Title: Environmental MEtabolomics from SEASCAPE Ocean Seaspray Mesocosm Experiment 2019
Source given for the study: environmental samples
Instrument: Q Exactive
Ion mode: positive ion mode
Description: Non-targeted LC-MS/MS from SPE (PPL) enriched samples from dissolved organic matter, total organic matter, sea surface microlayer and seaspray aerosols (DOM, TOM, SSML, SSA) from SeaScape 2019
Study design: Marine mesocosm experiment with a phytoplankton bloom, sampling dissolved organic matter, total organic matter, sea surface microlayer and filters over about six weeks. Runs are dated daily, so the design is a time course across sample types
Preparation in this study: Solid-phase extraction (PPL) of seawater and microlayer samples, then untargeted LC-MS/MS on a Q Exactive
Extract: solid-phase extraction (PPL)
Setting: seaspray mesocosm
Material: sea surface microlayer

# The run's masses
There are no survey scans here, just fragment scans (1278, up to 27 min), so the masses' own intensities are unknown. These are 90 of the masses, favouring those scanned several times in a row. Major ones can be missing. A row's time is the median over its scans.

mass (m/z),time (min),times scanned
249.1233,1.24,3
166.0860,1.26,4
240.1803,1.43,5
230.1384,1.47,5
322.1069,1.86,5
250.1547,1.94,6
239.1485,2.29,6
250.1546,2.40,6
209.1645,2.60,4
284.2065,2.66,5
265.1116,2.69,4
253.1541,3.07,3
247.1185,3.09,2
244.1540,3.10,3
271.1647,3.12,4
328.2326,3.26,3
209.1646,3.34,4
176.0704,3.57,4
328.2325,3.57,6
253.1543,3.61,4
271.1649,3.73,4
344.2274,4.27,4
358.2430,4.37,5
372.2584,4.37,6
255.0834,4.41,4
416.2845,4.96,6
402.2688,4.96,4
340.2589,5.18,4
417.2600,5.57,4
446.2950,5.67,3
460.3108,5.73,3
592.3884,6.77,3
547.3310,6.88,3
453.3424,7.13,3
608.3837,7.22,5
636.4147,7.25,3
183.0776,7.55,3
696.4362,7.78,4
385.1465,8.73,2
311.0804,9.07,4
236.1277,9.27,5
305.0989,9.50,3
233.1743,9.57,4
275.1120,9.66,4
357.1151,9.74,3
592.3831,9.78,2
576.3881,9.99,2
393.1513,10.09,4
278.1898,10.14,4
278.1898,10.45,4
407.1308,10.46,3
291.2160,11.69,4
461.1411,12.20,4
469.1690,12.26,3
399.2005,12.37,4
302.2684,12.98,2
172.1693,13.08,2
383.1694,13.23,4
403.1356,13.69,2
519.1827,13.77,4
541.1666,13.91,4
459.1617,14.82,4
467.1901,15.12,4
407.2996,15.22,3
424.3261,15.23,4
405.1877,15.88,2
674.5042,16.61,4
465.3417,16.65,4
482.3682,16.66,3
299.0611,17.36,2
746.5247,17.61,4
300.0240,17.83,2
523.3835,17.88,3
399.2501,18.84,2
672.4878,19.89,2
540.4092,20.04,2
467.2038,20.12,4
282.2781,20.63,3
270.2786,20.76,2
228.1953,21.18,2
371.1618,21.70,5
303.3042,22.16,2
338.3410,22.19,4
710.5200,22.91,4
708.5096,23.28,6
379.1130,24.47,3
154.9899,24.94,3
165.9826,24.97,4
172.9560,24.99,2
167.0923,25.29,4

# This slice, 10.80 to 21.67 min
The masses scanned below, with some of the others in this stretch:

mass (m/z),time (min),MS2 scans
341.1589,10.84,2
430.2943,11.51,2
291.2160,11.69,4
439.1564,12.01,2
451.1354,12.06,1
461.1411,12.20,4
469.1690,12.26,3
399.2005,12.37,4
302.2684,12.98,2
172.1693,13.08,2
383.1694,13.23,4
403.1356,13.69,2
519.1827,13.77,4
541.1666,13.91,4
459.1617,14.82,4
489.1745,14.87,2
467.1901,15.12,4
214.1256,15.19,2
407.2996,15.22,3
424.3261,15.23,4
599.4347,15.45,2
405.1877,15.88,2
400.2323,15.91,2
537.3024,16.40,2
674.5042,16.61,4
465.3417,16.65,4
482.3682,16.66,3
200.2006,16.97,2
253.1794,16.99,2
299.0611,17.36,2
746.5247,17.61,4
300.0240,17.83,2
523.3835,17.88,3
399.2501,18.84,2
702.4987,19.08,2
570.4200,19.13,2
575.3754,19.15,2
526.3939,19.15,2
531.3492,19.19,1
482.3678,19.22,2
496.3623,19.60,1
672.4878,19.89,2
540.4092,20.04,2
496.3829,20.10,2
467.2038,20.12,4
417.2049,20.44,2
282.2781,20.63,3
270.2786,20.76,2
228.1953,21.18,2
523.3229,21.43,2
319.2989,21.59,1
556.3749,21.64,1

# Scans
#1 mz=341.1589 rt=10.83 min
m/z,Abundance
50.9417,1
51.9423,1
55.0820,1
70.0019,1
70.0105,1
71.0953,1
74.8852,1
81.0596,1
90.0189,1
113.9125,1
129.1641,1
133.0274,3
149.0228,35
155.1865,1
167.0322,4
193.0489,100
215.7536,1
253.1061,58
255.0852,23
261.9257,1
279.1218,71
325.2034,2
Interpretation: Ion C17H25O7+, likely [M+H]+ of C17H24O7; structure open. Estimated probability 0.96.
Fragment ions:
- 149.0228 C8H5O3+ loss of C9H20O4
- 193.0489 C10H9O4+ loss of C7H16O3
- 253.1061 C13H17O5+ loss of C4H8O2
- 255.0852 C12H15O6+ loss of C5H10O
- 279.1218 C15H19O5+ loss of C2H6O2

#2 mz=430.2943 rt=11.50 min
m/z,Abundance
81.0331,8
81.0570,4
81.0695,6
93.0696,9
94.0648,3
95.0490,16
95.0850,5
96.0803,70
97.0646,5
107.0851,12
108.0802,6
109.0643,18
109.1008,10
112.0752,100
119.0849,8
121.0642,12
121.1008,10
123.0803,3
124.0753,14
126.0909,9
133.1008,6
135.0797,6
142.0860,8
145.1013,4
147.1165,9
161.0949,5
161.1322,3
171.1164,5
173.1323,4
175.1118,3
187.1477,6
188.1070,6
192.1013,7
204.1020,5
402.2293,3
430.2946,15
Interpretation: Ion formula C26H40NO4+; adduct and structure open. Estimated probability 1.00.
Fragment ions:
- 81.0331 C5H5O+
- 81.0695 C6H9+
- 93.0696 C7H9+
- 95.0490 C6H7O+
- 95.0850 C7H11+
- 96.0803 C6H10N+
- 97.0646 C6H9O+
- 107.0851 C8H11+
- 108.0802 C7H10N+
- 109.0643 C7H9O+
- 109.1008 C8H13+
- 112.0752 C6H10NO+
- 119.0849 C9H11+
- 121.0642 C8H9O+
- 121.1008 C9H13+
- 124.0753 C7H10NO+
- 126.0909 C7H12NO+
- 133.1008 C10H13+
- 135.0797 C9H11O+
- 142.0860 C7H12NO2+
- 145.1013 C11H13+
- 147.1165 C11H15+
- 161.0949 C11H13O+
- 171.1164 C13H15+
- 173.1323 C13H17+
- 187.1477 C14H19+
- 188.1070 C12H14NO+
- 192.1013 C11H14NO2+
- 204.1020 C12H14NO2+
- 430.2946 C26H40NO4+ precursor

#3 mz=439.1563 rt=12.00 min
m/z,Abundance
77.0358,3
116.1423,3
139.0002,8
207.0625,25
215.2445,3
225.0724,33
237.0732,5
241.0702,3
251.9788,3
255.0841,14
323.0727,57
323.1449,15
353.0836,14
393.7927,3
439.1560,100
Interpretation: Ion C19H28NaO10+, likely [M+Na]+ of C19H28O10; structure open. Estimated probability 0.98.
Fragment ions:
- 139.0002 C4H4NaO4+
- 207.0625 C9H12NaO4+
- 225.0724 C9H14NaO5+
- 237.0732 C10H14NaO5+
- 241.0702 C11H13O6+ loss of C8H15NaO4
- 255.0841 C10H16NaO6+ loss of C9H12O4
- 323.0727 C13H16NaO8+ loss of C6H12O2
- 323.1449 C15H24NaO6+ loss of C4H4O4
- 353.0836 C14H18NaO9+ loss of C5H10O
- 439.1560 C19H28NaO10+ precursor

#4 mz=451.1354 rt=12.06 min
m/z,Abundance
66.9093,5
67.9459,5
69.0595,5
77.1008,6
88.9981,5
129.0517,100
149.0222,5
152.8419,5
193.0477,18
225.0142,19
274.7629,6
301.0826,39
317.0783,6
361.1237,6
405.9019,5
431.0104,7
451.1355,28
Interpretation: Ion C23H24NaO8+, likely [M+Na]+ of C23H24O8; structure open. Estimated probability 0.92.
Fragment ions:
- 129.0517 C4H10NaO3+
- 149.0222 C8H5O3+
- 225.0142 C11H6NaO4+
- 301.0826 C18H14NaO3+ loss of C5H10O5
- 317.0783 C18H14NaO4+ loss of C5H10O4
- 451.1355 C23H24NaO8+ precursor

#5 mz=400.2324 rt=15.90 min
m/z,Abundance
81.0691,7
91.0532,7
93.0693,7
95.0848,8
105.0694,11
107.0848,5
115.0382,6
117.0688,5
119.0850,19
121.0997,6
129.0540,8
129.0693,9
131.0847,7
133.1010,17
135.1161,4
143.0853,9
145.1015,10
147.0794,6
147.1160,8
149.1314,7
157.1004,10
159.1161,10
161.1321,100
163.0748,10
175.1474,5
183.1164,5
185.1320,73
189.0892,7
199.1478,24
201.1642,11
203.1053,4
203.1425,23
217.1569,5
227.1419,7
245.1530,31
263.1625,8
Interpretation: Ion C20H34NO7+, likely [M+NH4]+ of C20H30O7; structure open. Estimated probability 0.99.
Fragment ions:
- 81.0691 C6H9+
- 91.0532 C7H7+
- 93.0693 C7H9+
- 95.0848 C7H11+
- 105.0694 C8H9+
- 107.0848 C8H11+
- 115.0382 C5H7O3+
- 117.0688 C9H9+
- 119.0850 C9H11+
- 129.0540 C6H9O3+
- 129.0693 C10H9+
- 131.0847 C10H11+
- 133.1010 C10H13+
- 135.1161 C10H15+
- 143.0853 C11H11+
- 145.1015 C11H13+
- 147.0794 C10H11O+
- 147.1160 C11H15+
- 149.1314 C11H17+
- 157.1004 C12H13+
- 159.1161 C12H15+
- 161.1321 C12H17+
- 163.0748 C10H11O2+
- 175.1474 C13H19+
- 183.1164 C14H15+
- 185.1320 C14H17+
- 199.1478 C15H19+
- 203.1053 C13H15O2+
- 203.1425 C14H19O+ loss of C6H15NO6
- 263.1625 C16H23O3+ loss of C4H11NO4

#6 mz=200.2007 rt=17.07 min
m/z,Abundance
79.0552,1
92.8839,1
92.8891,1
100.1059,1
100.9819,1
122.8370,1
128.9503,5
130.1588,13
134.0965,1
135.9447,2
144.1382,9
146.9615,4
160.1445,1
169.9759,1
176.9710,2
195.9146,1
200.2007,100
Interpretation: Ion C12H26NO+, likely [M+H]+ of C12H25NO; structure open. A better scan would help confirm this. Estimated probability 0.92.
Candidates for C12H25NO [M+H]+, with the chance of each:
- 0.25 N,N-dibutylbutanamide, CCCCN(CCCC)C(=O)CCC
- 0.13 N,N-dibutyl-2-methylpropanamide, CCCCN(CCCC)C(=O)C(C)C
- 0.62 none of these
Fragment ions:
- 130.1588 C8H20N+ loss of C4H6O
- 144.1382 C8H18NO+ loss of C4H8
- 200.2007 C12H26NO+ precursor

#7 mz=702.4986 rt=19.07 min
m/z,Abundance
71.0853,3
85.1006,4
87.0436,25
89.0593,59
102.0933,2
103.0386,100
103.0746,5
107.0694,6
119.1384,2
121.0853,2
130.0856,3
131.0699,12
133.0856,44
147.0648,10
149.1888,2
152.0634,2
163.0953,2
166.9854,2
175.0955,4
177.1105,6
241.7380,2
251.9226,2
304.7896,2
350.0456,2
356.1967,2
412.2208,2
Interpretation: Ion C34H72NO13+, likely [M+NH4]+ of C34H68O13; structure open. Estimated probability 0.99.
Fragment ions:
- 87.0436 C4H7O2+
- 89.0593 C4H9O2+
- 103.0386 C4H7O3+
- 103.0746 C5H11O2+
- 107.0694 C4H11O3+
- 131.0699 C6H11O3+
- 133.0856 C6H13O3+
- 147.0648 C6H11O4+

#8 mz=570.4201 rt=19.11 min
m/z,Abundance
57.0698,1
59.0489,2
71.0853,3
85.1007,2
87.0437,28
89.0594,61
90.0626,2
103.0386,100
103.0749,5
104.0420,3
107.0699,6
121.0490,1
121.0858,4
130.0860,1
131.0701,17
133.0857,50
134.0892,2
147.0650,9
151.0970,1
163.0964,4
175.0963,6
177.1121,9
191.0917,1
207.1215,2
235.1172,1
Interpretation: Ion C28H60NO10+, likely [M+NH4]+ of C28H56O10; structure open. Estimated probability 0.99. Likely class: Carboxylic acids and derivatives.
Candidates for C28H56O10 [M+NH4]+, with the chance of each:
- 0.12 CCCCCCCCCCCCOC(=O)COCCOCCOCCOCCOCCOCCOCCO (in silico)
- 0.05 CCCCCCCCCCCCOCCOCCOCCOCCOCCOCCOCCOCC(=O)O
- 0.83 none of these
Fragment ions:
- 87.0437 C4H7O2+
- 89.0594 C4H9O2+
- 103.0386 C4H7O3+
- 103.0749 C5H11O2+
- 107.0699 C4H11O3+
- 131.0701 C6H11O3+
- 133.0857 C6H13O3+
- 147.0650 C6H11O4+
- 175.0963 C8H15O4+
- 177.1121 C8H17O4+

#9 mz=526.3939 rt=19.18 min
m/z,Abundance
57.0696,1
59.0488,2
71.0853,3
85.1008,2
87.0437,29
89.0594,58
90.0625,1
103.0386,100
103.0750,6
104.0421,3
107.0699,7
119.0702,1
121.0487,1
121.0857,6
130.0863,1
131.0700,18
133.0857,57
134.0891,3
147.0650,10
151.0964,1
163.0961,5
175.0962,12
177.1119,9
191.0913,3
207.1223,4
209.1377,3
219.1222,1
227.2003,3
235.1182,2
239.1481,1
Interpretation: Ion C26H56NO9+, likely [M+NH4]+ of C26H52O9; structure open. Estimated probability 0.99. Likely class: Carboxylic acids and derivatives.
Candidates for C26H52O9 [M+NH4]+, with the chance of each:
- 0.12 CCCCCCCCCCCCOC(=O)COCCOCCOCCOCCOCCOCCO (in silico)
- 0.88 none of these
Fragment ions:
- 87.0437 C4H7O2+
- 89.0594 C4H9O2+
- 103.0386 C4H7O3+
- 103.0750 C5H11O2+
- 107.0699 C4H11O3+
- 121.0857 C5H13O3+
- 131.0700 C6H11O3+
- 133.0857 C6H13O3+
- 147.0650 C6H11O4+
- 163.0961 C7H15O4+
- 175.0962 C8H15O4+
- 177.1119 C8H17O4+

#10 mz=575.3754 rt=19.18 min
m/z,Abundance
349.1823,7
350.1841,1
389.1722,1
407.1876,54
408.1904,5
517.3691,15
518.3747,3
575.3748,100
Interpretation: Appears at about the same time as scan 8, and together they fit one molecule, C28H56O10, as [M+NH4]+ there and [M+Na]+ here. That would make the ion C28H56NaO10+.
Candidates for C28H56O10 [M+Na]+, with the chance of each:
- 0.45 CCCCCCCCCCCCOCCOCCOCCOCCOCCOCCOCCOCC(=O)O
- 0.05 CCCCCCCCCCCCOC(=O)COCCOCCOCCOCCOCCOCCOCCO (in silico)
- 0.50 none of these
Fragment ions:
- 349.1823 C14H30NaO8+
- 407.1876 C16H32NaO10+ loss of C12H24
- 517.3691 C26H54NaO8+ loss of C2H2O2
- 575.3748 C28H56NaO10+ precursor

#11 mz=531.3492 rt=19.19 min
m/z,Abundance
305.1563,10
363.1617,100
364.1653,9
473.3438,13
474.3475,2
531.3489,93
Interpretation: Appears at about the same time as scan 9, and together they fit one molecule, C26H52O9, as [M+NH4]+ there and [M+Na]+ here. So this ion is probably C26H52NaO9+.
Fragment ions:
- 305.1563 C12H26NaO7+
- 363.1617 C14H28NaO9+ loss of C12H24
- 473.3438 C24H50NaO7+ loss of C2H2O2
- 531.3489 C26H52NaO9+ precursor

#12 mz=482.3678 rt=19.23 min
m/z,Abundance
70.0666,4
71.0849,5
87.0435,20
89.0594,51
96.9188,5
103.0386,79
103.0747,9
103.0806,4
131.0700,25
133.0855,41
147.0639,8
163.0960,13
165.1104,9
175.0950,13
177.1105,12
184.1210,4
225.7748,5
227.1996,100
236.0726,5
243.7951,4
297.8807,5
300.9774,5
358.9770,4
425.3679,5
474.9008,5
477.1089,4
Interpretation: Ion C24H52NO8+, likely [M+NH4]+ of C24H48O8; structure open. Estimated probability 0.97.
Candidates for C24H48O8 [M+NH4]+, with the chance of each:
- 0.12 CCCCCCCCCCCC(=O)OCCOCCOCCOCCOCCOCCO
- 0.03 CCCCCCCCCCCCOC(=O)COCCOCCOCCOCCOCCO (in silico)
- 0.85 none of these
Fragment ions:
- 71.0849 C5H11+
- 87.0435 C4H7O2+
- 89.0594 C4H9O2+
- 103.0386 C4H7O3+
- 103.0747 C5H11O2+
- 131.0700 C6H11O3+
- 133.0855 C6H13O3+
- 147.0639 C6H11O4+
- 163.0960 C7H15O4+
- 175.0950 C8H15O4+
- 227.1996 C14H27O2+

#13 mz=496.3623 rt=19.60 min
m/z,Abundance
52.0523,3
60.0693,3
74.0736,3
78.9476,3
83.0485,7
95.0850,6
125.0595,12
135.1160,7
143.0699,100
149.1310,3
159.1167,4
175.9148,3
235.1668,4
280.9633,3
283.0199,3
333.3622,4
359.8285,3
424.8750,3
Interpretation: Ion C28H50NO6+, likely [M+NH4]+ of C28H46O6; structure open. Estimated probability 0.93.
Fragment ions:
- 83.0485 C5H7O+
- 95.0850 C7H11+
- 125.0595 C7H9O2+
- 135.1160 C10H15+
- 143.0699 C7H11O3+

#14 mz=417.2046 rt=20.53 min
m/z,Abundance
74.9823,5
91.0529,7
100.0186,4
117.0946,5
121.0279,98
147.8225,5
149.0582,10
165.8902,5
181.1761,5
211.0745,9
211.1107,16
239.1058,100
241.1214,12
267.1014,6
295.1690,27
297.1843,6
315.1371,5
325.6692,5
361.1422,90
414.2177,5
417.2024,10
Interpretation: Ion formula C27H29O4+; adduct and structure open. Estimated probability 0.95.
Fragment ions:
- 121.0279 C7H5O2+
- 211.0745 C14H11O2+
- 211.1107 C15H15O+
- 239.1058 C16H15O2+ loss of C11H14O2
- 241.1214 C16H17O2+ loss of C11H12O2
- 267.1014 C17H15O3+ loss of C10H14O
- 295.1690 C20H23O2+ loss of C7H6O2
- 297.1843 C20H25O2+ loss of C7H4O2
- 315.1371 C22H19O2+ loss of C5H10O2
- 361.1422 C23H21O4+ loss of C4H8
- 417.2024 C27H29O4+ precursor

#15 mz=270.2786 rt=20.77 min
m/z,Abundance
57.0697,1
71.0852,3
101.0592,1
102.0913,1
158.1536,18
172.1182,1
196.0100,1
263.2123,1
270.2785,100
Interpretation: Ion C17H36NO+, likely [M+H]+ of C17H35NO; structure open. Estimated probability 0.94.
Candidates for C17H35NO [M+H]+, with the chance of each:
- 0.28 N,N-bis(2-ethylhexyl)formamide, CCCCC(CC)CN(C=O)CC(CC)CCCC
- 0.06 N,N-dioctylformamide, CCCCCCCCN(C=O)CCCCCCCC
- 0.04 N-octylnonanamide, CCCCCCCCNC(=O)CCCCCCCC
- 0.62 none of these
Fragment ions:
- 71.0852 C5H11+ loss of C12H25NO
- 102.0913 C5H12NO+ loss of C12H24
- 158.1536 C9H20NO+ loss of C8H16
- 270.2785 C17H36NO+ precursor

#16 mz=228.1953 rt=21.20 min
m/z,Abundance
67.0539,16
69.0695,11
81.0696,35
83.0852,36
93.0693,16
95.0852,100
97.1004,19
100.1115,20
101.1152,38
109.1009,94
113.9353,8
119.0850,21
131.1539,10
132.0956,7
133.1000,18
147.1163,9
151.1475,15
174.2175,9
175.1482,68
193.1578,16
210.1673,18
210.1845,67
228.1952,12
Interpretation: Ion formula C13H26NO2+; adduct and structure open. Estimated probability 1.00.
Fragment ions:
- 67.0539 C5H7+ loss of C8H19NO2
- 69.0695 C5H9+ loss of C8H17NO2
- 81.0696 C6H9+ loss of C7H17NO2
- 83.0852 C6H11+ loss of C7H15NO2
- 93.0693 C7H9+
- 95.0852 C7H11+ loss of C6H15NO2
- 97.1004 C7H13+ loss of C6H13NO2
- 100.1115 C6H14N+ loss of C7H12O2
- 109.1009 C8H13+ loss of C5H13NO2
- 119.0850 C9H11+
- 133.1000 C10H13+
- 147.1163 C11H15+
- 151.1475 C11H19+ loss of C2H7NO2
- 175.1482 C13H19+ loss of 2 H2O + NH3
- 193.1578 C13H21O+ loss of H2O + NH3
- 210.1845 C13H24NO+ loss of H2O
- 228.1952 C13H26NO2+ precursor

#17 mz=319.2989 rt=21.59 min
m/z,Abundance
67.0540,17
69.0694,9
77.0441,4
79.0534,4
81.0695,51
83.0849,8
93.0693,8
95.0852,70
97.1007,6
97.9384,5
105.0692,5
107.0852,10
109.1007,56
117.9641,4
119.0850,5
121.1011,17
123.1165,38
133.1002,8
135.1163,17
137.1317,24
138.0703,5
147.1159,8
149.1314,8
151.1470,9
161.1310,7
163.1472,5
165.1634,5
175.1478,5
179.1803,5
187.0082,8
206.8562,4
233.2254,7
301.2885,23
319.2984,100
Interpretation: Ion formula C22H39O+; adduct and structure open. Estimated probability 1.00.
Fragment ions:
- 67.0540 C5H7+
- 69.0694 C5H9+
- 79.0534 C6H7+
- 81.0695 C6H9+
- 83.0849 C6H11+
- 93.0693 C7H9+
- 95.0852 C7H11+
- 97.1007 C7H13+
- 105.0692 C8H9+
- 107.0852 C8H11+
- 109.1007 C8H13+
- 119.0850 C9H11+
- 121.1011 C9H13+ loss of C13H26O
- 123.1165 C9H15+ loss of C13H24O
- 133.1002 C10H13+ loss of C12H26O
- 135.1163 C10H15+ loss of C12H24O
- 137.1317 C10H17+ loss of C12H22O
- 147.1159 C11H15+ loss of C11H24O
- 149.1314 C11H17+ loss of C11H22O
- 151.1470 C11H19+ loss of C11H20O
- 161.1310 C12H17+ loss of C10H22O
- 163.1472 C12H19+ loss of C10H20O
- 165.1634 C12H21+ loss of C10H18O
- 175.1478 C13H19+ loss of C9H20O
- 233.2254 C17H29+ loss of C5H10O
- 301.2885 C22H37+ loss of H2O
- 319.2984 C22H39O+ precursor

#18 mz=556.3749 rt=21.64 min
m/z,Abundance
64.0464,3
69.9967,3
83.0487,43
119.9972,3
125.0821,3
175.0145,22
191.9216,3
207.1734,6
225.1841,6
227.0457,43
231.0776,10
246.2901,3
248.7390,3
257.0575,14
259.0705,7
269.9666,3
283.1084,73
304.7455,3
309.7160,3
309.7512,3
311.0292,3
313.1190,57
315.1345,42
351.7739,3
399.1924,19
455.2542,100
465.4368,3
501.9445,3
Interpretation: Ion C30H55NO6P+; neutral C30H54NO6P, RDBE 5; structure open.
Fragment ions:
- 83.0487 C5H7O+
- 175.0145 C6H8O4P+
- 207.1734 C14H23O+
- 225.1841 C14H25O2+
- 227.0457 C10H12O4P+
- 231.0776 C10H16O4P+
- 257.0575 C11H14O5P+
- 283.1084 C14H20O4P+
- 313.1190 C15H22O5P+
- 315.1345 C15H24O5P+
- 399.1924 C20H32O6P+ loss of C10H23N
- 455.2542 C24H40O6P+ loss of C6H15N

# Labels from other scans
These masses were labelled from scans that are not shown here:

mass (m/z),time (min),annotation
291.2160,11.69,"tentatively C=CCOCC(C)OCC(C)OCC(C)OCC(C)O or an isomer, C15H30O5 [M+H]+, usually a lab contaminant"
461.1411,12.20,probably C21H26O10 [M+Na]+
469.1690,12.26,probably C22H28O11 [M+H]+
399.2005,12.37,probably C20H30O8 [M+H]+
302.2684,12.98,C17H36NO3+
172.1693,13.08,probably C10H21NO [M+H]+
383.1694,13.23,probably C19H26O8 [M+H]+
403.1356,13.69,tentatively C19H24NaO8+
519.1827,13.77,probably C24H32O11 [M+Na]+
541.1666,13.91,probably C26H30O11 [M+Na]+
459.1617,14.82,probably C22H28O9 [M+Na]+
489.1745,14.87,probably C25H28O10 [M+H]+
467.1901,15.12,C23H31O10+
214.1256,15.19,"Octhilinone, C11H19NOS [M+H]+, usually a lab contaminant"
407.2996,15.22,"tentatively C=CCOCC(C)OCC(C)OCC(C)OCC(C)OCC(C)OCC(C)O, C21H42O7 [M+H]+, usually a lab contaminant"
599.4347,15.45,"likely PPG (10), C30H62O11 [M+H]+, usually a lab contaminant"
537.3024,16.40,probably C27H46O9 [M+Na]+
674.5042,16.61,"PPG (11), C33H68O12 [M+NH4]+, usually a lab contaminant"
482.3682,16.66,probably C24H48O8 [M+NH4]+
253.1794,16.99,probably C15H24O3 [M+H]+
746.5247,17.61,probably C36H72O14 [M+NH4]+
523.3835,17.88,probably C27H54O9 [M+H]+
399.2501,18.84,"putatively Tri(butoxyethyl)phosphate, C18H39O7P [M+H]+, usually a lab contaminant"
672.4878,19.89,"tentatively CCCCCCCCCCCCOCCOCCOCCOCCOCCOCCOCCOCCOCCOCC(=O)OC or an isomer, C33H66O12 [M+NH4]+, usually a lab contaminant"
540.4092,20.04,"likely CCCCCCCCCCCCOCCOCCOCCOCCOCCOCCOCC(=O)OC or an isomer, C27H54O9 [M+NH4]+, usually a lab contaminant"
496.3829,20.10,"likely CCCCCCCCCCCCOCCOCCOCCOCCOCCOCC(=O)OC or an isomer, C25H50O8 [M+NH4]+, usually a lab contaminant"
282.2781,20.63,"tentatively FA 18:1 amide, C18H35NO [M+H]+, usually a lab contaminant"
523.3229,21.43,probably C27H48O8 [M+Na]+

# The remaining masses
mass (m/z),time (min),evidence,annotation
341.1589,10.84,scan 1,probably C17H24O7 [M+H]+
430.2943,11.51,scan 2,C26H40NO4+
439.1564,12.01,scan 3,probably C19H28O10 [M+Na]+
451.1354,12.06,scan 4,probably C23H24O8 [M+Na]+
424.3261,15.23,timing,"probably [M+NH4]+ of the molecule that gives 407.2996 (tentatively C=CCOCC(C)OCC(C)OCC(C)OCC(C)OCC(C)OCC(C)O), usually a lab contaminant"
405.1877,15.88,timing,probably [M+Na]+ of the molecule that gives 400.2323 (C20H30O7)
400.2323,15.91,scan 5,probably C20H30O7 [M+NH4]+
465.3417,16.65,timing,probably [M+H]+ of the molecule that gives 482.3682 (C24H48O8)
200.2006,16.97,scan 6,probably C12H25NO [M+H]+
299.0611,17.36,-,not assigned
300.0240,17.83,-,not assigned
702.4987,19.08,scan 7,probably C34H68O13 [M+NH4]+
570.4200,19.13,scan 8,probably C28H56O10 [M+NH4]+
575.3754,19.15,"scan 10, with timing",probably [M+Na]+ of the molecule that gives 570.4200 (C28H56O10)
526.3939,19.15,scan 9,probably C26H52O9 [M+NH4]+
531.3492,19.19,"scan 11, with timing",probably [M+Na]+ of the molecule that gives 526.3939 (C26H52O9)
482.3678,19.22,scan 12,probably C24H48O8 [M+NH4]+
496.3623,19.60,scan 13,probably C28H46O6 [M+NH4]+
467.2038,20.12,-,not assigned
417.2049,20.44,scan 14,C27H29O4+
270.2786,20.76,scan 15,probably C17H35NO [M+H]+
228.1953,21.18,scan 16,C13H26NO2+
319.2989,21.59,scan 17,C22H39O+
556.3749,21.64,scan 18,C30H55NO6P+

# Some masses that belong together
- At 15.22 min, 2 masses probably come from one molecule, tentatively C=CCOCC(C)OCC(C)OCC(C)OCC(C)OCC(C)OCC(C)O (C21H42O7), usually a lab contaminant: 407.2996 [M+H]+ and 424.3261 [M+NH4]+.
- At 15.91 min, 2 masses probably come from one molecule, C20H30O7: 400.2323 [M+NH4]+ and 405.1877 [M+Na]+.
- At 16.66 min, 2 masses probably come from one molecule, C24H48O8: 482.3682 [M+NH4]+ and 465.3417 [M+H]+.
- At 19.13 min, 2 masses probably come from one molecule, C28H56O10: 570.4200 [M+NH4]+ and 575.3754 [M+Na]+.
- At 19.15 min, 2 masses probably come from one molecule, C26H52O9: 526.3939 [M+NH4]+ and 531.3492 [M+Na]+.